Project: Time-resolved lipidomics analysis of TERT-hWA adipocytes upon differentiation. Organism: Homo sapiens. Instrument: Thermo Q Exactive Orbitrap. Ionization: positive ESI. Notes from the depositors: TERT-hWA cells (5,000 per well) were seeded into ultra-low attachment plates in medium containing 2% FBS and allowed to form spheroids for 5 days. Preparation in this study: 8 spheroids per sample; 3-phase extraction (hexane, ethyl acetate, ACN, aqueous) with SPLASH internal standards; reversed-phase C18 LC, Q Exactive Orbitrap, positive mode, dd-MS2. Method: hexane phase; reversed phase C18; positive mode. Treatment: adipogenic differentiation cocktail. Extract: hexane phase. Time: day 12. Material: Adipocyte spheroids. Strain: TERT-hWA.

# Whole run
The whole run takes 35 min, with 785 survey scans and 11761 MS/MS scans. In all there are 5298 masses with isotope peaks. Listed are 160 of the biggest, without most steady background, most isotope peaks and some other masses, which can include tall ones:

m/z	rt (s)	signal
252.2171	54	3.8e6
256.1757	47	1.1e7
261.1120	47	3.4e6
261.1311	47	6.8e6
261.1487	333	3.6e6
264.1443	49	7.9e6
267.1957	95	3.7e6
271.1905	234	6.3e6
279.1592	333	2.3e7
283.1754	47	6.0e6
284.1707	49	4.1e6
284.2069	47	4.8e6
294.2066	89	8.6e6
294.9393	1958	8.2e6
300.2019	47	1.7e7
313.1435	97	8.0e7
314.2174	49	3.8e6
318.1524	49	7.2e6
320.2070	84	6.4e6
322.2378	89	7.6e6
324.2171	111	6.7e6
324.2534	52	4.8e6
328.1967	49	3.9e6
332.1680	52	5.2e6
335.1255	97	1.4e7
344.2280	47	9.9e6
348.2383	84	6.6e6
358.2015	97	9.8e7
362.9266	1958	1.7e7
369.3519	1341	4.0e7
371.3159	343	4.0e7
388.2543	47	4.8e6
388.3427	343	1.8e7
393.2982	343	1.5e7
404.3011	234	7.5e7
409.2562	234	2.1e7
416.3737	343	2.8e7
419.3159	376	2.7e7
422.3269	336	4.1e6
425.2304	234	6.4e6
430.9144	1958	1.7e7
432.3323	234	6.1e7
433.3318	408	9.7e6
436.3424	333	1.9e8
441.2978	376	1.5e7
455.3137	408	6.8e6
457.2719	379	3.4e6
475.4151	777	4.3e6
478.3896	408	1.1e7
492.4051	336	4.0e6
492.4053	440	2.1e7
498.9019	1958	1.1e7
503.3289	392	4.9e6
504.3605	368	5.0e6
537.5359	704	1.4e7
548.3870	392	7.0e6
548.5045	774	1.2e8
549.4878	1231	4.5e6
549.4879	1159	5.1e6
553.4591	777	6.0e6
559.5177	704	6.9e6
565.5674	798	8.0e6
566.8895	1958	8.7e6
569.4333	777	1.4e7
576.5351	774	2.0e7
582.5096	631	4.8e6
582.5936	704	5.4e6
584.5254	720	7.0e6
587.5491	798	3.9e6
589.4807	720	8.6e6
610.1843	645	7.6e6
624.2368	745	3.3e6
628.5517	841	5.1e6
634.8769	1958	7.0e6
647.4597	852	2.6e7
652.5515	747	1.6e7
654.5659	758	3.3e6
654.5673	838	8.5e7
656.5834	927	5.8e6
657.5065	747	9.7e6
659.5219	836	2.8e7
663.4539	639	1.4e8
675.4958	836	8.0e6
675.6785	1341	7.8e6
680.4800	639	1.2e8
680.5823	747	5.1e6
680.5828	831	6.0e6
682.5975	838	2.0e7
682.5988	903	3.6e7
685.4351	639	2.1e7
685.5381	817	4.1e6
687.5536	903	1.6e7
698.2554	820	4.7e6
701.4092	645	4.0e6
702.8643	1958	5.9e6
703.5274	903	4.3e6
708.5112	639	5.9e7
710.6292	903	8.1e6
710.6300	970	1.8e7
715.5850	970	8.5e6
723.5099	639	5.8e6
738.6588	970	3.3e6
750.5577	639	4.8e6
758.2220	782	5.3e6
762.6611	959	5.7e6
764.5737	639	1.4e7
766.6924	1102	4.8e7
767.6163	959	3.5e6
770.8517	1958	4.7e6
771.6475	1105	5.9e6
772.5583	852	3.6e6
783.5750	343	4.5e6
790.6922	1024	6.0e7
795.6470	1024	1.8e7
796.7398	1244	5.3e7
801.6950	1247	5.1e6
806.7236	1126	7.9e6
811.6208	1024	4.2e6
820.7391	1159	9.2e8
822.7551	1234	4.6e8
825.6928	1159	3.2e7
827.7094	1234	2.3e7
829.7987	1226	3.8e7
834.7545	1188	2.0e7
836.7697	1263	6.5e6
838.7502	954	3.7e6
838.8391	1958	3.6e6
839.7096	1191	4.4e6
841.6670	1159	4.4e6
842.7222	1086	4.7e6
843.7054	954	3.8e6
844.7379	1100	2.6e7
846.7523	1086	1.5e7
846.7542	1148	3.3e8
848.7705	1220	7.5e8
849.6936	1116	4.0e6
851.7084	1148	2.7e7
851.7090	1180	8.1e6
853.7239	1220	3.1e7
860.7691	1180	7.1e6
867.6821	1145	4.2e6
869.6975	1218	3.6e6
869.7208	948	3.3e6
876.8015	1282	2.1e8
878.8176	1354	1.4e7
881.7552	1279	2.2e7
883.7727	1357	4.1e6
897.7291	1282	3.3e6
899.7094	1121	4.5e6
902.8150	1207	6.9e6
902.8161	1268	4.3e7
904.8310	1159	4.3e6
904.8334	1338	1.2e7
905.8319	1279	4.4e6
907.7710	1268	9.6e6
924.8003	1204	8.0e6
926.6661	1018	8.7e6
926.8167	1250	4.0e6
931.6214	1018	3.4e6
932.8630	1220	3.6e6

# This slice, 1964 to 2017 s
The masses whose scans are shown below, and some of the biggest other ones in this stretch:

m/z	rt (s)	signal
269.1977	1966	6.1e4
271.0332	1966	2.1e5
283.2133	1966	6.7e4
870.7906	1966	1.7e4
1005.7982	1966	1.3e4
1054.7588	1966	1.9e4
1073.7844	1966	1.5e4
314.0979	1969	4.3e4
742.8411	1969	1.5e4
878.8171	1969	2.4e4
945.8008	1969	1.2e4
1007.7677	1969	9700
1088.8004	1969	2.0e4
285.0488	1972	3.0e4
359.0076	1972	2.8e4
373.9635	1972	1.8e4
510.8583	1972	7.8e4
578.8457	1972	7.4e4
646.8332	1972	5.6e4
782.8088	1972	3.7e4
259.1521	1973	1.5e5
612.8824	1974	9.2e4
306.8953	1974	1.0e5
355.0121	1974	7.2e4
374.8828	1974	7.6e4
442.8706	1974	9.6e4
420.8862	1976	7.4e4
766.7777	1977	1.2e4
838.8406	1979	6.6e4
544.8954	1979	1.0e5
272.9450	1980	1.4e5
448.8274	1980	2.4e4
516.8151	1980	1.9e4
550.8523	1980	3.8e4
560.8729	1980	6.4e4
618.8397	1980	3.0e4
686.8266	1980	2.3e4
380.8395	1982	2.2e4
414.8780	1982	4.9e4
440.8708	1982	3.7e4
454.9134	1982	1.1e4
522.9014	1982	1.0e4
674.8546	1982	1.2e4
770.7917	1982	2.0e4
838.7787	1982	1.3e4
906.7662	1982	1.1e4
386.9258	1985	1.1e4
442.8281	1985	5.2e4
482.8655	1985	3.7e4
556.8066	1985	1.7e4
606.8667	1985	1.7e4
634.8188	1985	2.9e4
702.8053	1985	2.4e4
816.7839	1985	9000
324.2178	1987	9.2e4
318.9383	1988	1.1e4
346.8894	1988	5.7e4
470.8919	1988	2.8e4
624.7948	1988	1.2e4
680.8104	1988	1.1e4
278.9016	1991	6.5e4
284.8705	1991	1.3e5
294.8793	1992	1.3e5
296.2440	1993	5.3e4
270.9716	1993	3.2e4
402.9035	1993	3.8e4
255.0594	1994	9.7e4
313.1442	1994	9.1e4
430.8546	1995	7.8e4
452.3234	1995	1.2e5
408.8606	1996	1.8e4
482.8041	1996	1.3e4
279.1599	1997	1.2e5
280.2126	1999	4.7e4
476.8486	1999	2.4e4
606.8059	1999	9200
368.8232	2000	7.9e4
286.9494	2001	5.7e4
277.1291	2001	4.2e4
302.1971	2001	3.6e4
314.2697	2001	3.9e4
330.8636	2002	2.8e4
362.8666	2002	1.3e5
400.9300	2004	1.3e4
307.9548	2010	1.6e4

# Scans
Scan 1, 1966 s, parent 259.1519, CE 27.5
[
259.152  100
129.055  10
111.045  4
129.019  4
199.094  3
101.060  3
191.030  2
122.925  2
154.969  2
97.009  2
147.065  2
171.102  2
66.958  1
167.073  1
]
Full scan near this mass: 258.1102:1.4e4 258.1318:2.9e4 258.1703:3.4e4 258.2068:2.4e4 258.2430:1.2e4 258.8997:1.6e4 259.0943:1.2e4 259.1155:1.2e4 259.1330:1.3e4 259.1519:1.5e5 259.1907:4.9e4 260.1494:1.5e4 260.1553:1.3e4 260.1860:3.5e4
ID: Formula: undetermined. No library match.

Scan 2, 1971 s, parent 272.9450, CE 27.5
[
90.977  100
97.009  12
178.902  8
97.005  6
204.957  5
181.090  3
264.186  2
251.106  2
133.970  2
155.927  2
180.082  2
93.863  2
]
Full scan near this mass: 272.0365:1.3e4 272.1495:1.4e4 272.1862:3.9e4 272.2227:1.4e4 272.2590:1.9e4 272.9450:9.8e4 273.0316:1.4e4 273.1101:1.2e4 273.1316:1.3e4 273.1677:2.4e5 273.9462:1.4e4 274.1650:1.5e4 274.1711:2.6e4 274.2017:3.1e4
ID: Likely inorganic or metal-containing ion. This scan alone may not settle the call. The spectrum may be mixed.

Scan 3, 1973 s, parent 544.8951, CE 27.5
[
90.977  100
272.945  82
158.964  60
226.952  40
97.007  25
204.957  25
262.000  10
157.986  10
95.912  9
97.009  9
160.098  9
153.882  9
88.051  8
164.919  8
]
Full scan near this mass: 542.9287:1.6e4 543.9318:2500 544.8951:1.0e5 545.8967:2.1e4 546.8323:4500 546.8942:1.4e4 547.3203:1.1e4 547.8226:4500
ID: Likely inorganic or metal-containing ion.

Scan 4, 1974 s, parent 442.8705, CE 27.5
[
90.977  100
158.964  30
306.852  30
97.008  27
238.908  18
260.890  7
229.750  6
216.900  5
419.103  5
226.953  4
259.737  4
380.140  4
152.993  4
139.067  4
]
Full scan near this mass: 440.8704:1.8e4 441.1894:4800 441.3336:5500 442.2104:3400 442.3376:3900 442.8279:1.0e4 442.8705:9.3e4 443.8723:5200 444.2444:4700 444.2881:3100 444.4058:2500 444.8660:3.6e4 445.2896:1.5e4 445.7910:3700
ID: Likely inorganic or metal-containing ion.

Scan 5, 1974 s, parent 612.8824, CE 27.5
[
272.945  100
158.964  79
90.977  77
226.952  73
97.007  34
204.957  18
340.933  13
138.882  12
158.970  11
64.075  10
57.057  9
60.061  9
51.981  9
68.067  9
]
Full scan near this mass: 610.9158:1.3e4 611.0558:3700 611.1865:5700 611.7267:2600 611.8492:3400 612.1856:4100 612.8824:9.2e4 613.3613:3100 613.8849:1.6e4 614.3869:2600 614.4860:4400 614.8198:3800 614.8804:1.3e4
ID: Likely inorganic or metal-containing ion.

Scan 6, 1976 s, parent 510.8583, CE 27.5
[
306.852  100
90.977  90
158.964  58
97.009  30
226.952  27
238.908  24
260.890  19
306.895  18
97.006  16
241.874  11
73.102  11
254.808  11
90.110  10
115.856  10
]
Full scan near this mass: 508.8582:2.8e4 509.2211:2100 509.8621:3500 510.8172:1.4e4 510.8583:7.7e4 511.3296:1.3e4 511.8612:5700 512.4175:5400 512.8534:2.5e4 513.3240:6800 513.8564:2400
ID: Likely inorganic or metal-containing ion.

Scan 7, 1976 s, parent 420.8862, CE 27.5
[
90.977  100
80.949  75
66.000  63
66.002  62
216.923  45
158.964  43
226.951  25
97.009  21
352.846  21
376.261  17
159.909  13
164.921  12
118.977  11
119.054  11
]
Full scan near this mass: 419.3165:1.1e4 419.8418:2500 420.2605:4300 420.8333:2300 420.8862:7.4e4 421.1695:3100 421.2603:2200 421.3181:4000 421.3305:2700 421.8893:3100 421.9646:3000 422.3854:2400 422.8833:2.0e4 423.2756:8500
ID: Likely inorganic or metal-containing ion. This scan alone may not settle the call.

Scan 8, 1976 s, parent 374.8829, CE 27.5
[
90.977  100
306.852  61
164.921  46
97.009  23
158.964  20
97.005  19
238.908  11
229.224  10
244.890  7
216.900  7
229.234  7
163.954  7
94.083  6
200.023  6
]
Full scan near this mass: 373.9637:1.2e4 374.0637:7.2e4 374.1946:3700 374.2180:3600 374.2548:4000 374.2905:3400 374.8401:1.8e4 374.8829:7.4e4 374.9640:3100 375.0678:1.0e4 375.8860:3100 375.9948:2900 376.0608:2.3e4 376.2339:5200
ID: Likely inorganic or metal-containing ion.

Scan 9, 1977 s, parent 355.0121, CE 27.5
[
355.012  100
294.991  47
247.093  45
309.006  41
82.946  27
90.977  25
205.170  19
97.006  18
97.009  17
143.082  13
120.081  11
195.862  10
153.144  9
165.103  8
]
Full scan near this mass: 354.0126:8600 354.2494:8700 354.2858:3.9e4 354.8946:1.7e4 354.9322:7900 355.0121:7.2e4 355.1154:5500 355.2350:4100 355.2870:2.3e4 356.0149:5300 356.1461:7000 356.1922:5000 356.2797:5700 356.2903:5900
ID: Mass differences fit C2H4O2 to 294.991. Fragments with one fitting formula: 143.082 C6H11N2O2+, 120.081 C8H10N+. Possible markers: 120.081 (phenylalanine immonium). Formula: undetermined. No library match.

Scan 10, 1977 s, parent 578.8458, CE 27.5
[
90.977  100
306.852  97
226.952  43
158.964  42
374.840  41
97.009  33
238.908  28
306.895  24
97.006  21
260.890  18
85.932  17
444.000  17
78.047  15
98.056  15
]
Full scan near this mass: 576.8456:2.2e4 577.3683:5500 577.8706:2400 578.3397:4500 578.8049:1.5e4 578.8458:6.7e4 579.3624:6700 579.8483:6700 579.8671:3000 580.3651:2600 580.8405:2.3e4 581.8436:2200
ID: Likely inorganic or metal-containing ion.

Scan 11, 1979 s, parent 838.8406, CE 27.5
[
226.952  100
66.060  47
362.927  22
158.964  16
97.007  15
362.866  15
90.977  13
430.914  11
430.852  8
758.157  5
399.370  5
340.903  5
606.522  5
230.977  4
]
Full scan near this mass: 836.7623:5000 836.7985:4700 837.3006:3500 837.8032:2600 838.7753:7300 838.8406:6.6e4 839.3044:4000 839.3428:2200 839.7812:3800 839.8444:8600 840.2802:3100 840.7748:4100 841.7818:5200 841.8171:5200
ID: Likely salt cluster ion.

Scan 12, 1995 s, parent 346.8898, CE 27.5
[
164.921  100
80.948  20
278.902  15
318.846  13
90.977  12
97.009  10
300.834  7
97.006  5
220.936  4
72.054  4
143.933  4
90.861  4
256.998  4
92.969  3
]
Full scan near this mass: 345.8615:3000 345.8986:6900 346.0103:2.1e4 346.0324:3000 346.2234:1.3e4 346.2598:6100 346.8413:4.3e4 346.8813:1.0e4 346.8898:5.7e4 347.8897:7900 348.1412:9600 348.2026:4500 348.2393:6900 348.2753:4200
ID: Likely inorganic or metal-containing ion. The spectrum may be mixed.

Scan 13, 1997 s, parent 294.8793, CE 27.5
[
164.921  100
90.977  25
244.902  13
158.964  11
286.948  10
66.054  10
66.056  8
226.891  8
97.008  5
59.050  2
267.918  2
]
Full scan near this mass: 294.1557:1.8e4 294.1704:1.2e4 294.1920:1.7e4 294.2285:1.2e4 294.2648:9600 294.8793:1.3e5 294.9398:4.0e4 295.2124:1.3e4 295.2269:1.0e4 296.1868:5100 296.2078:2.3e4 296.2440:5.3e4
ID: Likely inorganic or metal-containing ion.

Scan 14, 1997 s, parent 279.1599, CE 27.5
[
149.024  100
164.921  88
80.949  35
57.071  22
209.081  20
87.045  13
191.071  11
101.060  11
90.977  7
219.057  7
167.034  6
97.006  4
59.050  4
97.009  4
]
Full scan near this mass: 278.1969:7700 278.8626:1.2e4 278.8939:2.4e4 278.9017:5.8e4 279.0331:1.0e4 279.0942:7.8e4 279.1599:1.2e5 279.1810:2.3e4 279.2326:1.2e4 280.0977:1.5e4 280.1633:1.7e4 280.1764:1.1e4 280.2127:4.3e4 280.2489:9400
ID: Tentative composition C16H23O4+. Likely class: Benzene and substituted derivatives. The spectrum may be mixed.
Assigned peaks:
  209.081 C11H13O4+
  191.071 C11H11O3+
  167.034 C8H7O4+
  149.024 C8H5O3+
  101.060 C5H9O2+
  87.045 C4H7O2+
  59.050 C3H7O+
  57.071 C4H9+
Structure candidates for C16H22O4 [M+H]+, most likely first:
  Diisobutyl phthalate, CC(C)COC(=O)c1ccccc1C(=O)OCC(C)C, p=0.09
  O=C1CCC2(CC1)OOC1(O2)C2CC3CC(C2)CC1C3, p=0.04
  other, p=0.87

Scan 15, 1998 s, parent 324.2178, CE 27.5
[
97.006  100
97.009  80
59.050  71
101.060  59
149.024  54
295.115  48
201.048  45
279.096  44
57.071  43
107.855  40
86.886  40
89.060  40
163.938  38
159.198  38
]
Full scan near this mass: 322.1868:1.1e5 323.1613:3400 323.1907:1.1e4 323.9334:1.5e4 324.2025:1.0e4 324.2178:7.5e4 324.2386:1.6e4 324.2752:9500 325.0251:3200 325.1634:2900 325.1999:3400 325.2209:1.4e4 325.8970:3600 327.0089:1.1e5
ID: Ion formula C18H30NO4+; adduct and structure open. This scan alone may not settle the call. Some main peaks are unassigned, so the spectrum may be mixed.

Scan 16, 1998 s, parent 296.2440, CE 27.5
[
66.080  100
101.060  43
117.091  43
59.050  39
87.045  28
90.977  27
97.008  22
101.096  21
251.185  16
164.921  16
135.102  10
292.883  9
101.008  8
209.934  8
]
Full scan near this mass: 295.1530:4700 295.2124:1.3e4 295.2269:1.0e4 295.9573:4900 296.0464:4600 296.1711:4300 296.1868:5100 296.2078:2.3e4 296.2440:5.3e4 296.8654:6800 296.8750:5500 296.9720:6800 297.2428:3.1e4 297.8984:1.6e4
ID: Tentative composition C14H34NO5+. The call may need more than this one scan. The spectrum may be mixed.
Assigned peaks:
  251.185 C12H27O5+
  135.102 C6H15O3+
  117.091 C6H13O2+
  101.096 C6H13O+
  101.060 C5H9O2+
  87.045 C4H7O2+
  59.050 C3H7O+
Structure candidates for C14H30O5 [M+NH4]+, most likely first:
  1-[2-[2-[2-(2-ethoxyethoxy)ethoxy]ethoxy]ethoxy]butane, CCCCOCCOCCOCCOCCOCC, p=0.35
  other, p=0.65

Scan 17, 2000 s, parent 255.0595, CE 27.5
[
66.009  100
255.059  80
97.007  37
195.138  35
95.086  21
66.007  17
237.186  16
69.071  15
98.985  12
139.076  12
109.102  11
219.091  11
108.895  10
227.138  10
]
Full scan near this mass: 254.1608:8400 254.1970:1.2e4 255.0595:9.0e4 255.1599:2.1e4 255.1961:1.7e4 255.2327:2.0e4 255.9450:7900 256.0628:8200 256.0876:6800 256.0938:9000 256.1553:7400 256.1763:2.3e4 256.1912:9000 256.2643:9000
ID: Formula: undetermined. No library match.

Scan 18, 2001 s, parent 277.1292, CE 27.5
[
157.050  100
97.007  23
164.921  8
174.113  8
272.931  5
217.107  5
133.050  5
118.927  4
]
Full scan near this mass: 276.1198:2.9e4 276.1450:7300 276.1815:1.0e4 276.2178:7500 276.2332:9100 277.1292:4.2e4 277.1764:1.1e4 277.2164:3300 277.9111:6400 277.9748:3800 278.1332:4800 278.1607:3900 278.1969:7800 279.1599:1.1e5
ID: Likely Triethyl citrate, CCOC(=O)CC(O)(CC(=O)OCC)C(=O)OCC (C12H20O7, [M+H]+).
Assigned peaks:
  217.107 C10H17O5+
  157.050 C7H9O4+
  133.050 C5H9O4+
Structure candidates for C12H20O7 [M+H]+, most likely first:
  Triethyl citrate, CCOC(=O)CC(O)(CC(=O)OCC)C(=O)OCC, p=0.83
  other, p=0.17

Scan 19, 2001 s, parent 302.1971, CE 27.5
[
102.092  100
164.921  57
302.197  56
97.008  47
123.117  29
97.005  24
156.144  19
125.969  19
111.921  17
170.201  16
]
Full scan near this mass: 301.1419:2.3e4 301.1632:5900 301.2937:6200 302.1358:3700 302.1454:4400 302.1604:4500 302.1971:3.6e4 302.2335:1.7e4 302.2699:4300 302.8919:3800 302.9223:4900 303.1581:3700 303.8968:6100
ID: Fragments with one fitting formula: 123.117 C9H15+, 102.092 C5H12NO+. Formula: undetermined. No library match. The spectrum may be mixed.

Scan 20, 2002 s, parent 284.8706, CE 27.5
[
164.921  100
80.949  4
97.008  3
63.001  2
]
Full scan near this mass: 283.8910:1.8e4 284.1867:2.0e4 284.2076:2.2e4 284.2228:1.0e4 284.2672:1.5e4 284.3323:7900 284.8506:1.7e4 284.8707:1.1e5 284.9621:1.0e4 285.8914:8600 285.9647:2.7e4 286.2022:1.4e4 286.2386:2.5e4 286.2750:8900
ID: Likely inorganic or metal-containing ion.

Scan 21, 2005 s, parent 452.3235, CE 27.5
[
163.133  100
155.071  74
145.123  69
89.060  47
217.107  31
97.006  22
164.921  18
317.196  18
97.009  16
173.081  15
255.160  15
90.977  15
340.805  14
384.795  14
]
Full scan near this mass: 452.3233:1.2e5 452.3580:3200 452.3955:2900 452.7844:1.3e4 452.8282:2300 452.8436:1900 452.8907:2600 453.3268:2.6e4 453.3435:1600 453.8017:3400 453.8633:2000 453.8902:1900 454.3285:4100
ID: [M+NH4]+ of C22H42O8; best candidate, uncertain: Bis[2-(2-butoxyethoxy)ethyl] hexandioate, CCCCOCCOCCOC(=O)CCCCC(=O)OCCOCCOCCCC.
Assigned peaks:
  217.107 C10H17O5+
  173.081 C8H13O4+
  163.133 C8H19O3+
  155.071 C8H11O3+
  145.123 C8H17O2+
  89.060 C4H9O2+
Structure candidates for C22H42O8 [M+NH4]+, most likely first:
  Bis[2-(2-butoxyethoxy)ethyl] hexandioate, CCCCOCCOCCOC(=O)CCCCC(=O)OCCOCCOCCCC, p=0.67
  other, p=0.33

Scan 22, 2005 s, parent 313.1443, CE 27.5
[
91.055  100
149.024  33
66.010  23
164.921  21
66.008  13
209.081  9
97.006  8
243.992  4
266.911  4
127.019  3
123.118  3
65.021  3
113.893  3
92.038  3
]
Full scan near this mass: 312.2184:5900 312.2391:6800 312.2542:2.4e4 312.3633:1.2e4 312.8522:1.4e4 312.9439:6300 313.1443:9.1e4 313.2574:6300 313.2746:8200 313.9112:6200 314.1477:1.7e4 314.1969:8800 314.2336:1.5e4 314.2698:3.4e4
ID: [M+H]+ of C19H20O4; probably Benzyl butyl phthalate, CCCCOC(=O)c1ccccc1C(=O)OCc1ccccc1 or a near isomer. Likely class: Benzene and substituted derivatives.
Assigned peaks:
  209.081 C11H13O4+
  149.024 C8H5O3+
  91.055 C7H7+
  66.010 C4H2O+•

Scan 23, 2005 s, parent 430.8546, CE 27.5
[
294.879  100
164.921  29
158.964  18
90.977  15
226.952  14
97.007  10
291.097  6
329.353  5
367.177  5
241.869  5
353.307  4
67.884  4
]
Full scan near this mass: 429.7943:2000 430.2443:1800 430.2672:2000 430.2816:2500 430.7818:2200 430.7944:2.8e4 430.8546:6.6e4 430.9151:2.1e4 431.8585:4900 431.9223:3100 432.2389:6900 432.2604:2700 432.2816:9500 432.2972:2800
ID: Likely inorganic or metal-containing ion.

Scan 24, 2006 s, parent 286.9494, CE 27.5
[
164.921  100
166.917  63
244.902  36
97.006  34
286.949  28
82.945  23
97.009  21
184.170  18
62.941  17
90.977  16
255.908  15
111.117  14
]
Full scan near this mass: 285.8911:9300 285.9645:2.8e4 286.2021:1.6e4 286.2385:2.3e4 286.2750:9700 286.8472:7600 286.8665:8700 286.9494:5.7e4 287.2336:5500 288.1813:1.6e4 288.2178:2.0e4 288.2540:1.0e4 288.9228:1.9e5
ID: Likely inorganic or metal-containing ion.

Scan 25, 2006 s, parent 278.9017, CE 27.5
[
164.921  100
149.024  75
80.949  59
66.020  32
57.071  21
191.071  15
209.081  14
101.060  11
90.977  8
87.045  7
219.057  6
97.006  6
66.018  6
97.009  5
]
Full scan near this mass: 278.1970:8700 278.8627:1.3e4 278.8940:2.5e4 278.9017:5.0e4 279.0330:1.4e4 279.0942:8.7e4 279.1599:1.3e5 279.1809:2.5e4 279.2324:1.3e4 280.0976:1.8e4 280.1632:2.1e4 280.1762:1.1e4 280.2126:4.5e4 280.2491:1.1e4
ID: Fragments with one fitting formula: 57.071 C4H9+. Formula: undetermined. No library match. The spectrum may be mixed.

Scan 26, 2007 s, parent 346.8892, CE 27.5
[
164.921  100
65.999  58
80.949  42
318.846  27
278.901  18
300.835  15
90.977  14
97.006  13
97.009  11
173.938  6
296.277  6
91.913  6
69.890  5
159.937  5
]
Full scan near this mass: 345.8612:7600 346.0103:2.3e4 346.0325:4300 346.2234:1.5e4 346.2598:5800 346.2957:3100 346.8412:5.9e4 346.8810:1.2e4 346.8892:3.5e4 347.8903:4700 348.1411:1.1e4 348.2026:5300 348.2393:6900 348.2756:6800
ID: Likely inorganic or metal-containing ion. The spectrum may be mixed.

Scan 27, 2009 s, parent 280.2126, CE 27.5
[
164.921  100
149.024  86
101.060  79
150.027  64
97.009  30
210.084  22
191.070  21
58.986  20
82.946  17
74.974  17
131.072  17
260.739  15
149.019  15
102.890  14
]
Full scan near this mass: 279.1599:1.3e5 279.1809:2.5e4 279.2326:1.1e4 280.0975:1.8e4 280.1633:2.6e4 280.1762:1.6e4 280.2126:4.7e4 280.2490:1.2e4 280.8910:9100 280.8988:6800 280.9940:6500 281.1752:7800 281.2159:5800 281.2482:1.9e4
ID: Formula: undetermined. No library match. The spectrum may be mixed.

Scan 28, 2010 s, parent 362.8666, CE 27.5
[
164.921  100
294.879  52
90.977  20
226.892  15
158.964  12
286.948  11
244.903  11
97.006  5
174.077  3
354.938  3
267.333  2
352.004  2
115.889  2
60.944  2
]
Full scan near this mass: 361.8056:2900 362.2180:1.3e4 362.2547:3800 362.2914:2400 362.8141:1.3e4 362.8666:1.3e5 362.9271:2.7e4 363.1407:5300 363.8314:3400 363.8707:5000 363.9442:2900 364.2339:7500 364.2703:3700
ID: Likely inorganic or metal-containing ion.

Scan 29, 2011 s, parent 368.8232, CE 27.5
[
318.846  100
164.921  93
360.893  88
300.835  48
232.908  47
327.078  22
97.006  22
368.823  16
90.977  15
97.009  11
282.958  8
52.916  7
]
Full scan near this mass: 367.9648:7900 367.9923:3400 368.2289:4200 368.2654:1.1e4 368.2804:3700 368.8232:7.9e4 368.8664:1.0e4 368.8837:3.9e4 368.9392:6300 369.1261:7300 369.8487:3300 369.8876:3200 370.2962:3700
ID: Likely inorganic or metal-containing ion.

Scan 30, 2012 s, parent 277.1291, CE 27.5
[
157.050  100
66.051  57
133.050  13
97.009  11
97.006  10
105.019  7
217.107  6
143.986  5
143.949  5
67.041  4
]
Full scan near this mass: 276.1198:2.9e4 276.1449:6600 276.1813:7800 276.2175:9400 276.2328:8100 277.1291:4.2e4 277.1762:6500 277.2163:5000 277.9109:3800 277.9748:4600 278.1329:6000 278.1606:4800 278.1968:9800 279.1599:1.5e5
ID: [M+H]+ of C12H20O7; best candidate, uncertain: Triethyl citrate, CCOC(=O)CC(O)(CC(=O)OCC)C(=O)OCC.
Assigned peaks:
  217.107 C10H17O5+
  157.050 C7H9O4+
  133.050 C5H9O4+
  105.019 C3H5O4+
Structure candidates for C12H20O7 [M+H]+, most likely first:
  Triethyl citrate, CCOC(=O)CC(O)(CC(=O)OCC)C(=O)OCC, p=0.57
  diethyl 3-hydroxy-3-(2-methoxyacetyl)pentanedioate, CCOC(=O)CC(O)(CC(=O)OCC)C(=O)COC, p=0.05
  other, p=0.38

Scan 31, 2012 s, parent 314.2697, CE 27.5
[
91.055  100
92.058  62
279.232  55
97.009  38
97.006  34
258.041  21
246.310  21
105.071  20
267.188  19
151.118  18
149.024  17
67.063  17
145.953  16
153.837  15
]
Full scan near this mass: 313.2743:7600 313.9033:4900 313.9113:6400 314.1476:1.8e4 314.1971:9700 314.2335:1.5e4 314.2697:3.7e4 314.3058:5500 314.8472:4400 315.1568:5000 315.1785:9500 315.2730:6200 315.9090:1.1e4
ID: Tentatively the lipid FA 18:2;O (C18H32O3, [M+NH4]+). Some main peaks are unassigned, so the spectrum may be mixed. The spectrum may be mixed.

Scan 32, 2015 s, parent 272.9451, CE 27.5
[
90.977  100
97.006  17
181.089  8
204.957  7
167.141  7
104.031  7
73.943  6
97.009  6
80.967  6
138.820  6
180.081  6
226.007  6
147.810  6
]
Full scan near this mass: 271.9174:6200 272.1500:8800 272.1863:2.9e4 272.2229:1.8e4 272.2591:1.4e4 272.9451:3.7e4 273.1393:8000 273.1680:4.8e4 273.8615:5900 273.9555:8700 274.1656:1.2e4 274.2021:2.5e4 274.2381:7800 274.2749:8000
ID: Likely inorganic or metal-containing ion. This scan alone may not settle the call. The spectrum may be mixed.

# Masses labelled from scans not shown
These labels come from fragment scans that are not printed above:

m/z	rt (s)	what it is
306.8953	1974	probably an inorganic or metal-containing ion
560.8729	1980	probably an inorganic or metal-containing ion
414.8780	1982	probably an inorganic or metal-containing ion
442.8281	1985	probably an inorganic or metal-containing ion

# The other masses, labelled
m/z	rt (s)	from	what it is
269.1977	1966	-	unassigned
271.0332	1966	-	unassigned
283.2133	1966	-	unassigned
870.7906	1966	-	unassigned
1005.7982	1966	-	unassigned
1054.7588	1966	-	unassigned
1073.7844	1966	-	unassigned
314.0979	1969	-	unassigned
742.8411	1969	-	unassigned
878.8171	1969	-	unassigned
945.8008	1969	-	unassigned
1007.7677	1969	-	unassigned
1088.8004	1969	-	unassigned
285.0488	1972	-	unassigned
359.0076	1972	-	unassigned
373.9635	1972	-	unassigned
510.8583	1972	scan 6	probably an inorganic or metal-containing ion
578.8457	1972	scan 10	probably an inorganic or metal-containing ion
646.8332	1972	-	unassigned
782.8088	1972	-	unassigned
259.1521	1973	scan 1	unassigned
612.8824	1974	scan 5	probably an inorganic or metal-containing ion
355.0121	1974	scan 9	unassigned
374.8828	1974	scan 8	probably an inorganic or metal-containing ion
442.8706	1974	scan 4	probably an inorganic or metal-containing ion
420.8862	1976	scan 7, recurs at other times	probably an inorganic or metal-containing ion (perhaps background, or a peak's tail)
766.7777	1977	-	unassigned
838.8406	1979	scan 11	probably a salt cluster ion
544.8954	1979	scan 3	probably an inorganic or metal-containing ion
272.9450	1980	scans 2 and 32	probably an inorganic or metal-containing ion
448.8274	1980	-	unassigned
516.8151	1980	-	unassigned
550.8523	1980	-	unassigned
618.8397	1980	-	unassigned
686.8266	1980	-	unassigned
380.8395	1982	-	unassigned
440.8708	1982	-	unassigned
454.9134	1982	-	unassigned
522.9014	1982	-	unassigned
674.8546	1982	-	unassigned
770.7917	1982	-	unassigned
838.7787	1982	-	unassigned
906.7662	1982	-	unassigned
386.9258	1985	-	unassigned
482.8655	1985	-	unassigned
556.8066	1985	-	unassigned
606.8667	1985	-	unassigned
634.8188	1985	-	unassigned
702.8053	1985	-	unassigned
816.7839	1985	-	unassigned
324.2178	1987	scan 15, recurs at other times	probably C18H30NO4+ (the spectrum may be mixed) (perhaps background, or a peak's tail)
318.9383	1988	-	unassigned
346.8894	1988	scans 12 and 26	probably an inorganic or metal-containing ion
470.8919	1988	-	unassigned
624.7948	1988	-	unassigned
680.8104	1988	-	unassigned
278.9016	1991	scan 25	unassigned
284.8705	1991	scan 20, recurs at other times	probably an inorganic or metal-containing ion (perhaps background, or a peak's tail)
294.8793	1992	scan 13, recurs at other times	probably an inorganic or metal-containing ion (perhaps background, or a peak's tail)
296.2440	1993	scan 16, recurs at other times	tentatively C14H34NO5+ (the spectrum may be mixed) (perhaps background, or a peak's tail)
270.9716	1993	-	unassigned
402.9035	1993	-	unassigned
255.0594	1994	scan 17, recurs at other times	unassigned (perhaps background, or a peak's tail)
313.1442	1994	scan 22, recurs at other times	likely Benzyl butyl phthalate or an isomer, C19H20O4 [M+H]+, usually a lab contaminant (perhaps background, or a peak's tail)
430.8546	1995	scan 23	probably an inorganic or metal-containing ion
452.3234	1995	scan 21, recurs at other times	tentatively Bis[2-(2-butoxyethoxy)ethyl] hexandioate, C22H42O8 [M+NH4]+, usually a lab contaminant (perhaps background, or a peak's tail)
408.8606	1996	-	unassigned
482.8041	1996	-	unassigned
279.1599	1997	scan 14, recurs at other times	tentatively C16H23O4+ (the spectrum may be mixed) (perhaps background, or a peak's tail)
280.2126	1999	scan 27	unassigned
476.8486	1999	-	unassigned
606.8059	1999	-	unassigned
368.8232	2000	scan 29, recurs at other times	probably an inorganic or metal-containing ion (perhaps background, or a peak's tail)
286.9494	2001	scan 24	probably an inorganic or metal-containing ion
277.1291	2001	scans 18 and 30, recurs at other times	likely Triethyl citrate, C12H20O7 [M+H]+, usually a lab contaminant (perhaps background, or a peak's tail)
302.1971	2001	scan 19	unassigned
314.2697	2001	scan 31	tentatively FA 18:2;O, C18H32O3 [M+NH4]+ (the spectrum may be mixed)
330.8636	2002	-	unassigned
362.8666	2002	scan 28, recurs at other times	probably an inorganic or metal-containing ion (perhaps background, or a peak's tail)
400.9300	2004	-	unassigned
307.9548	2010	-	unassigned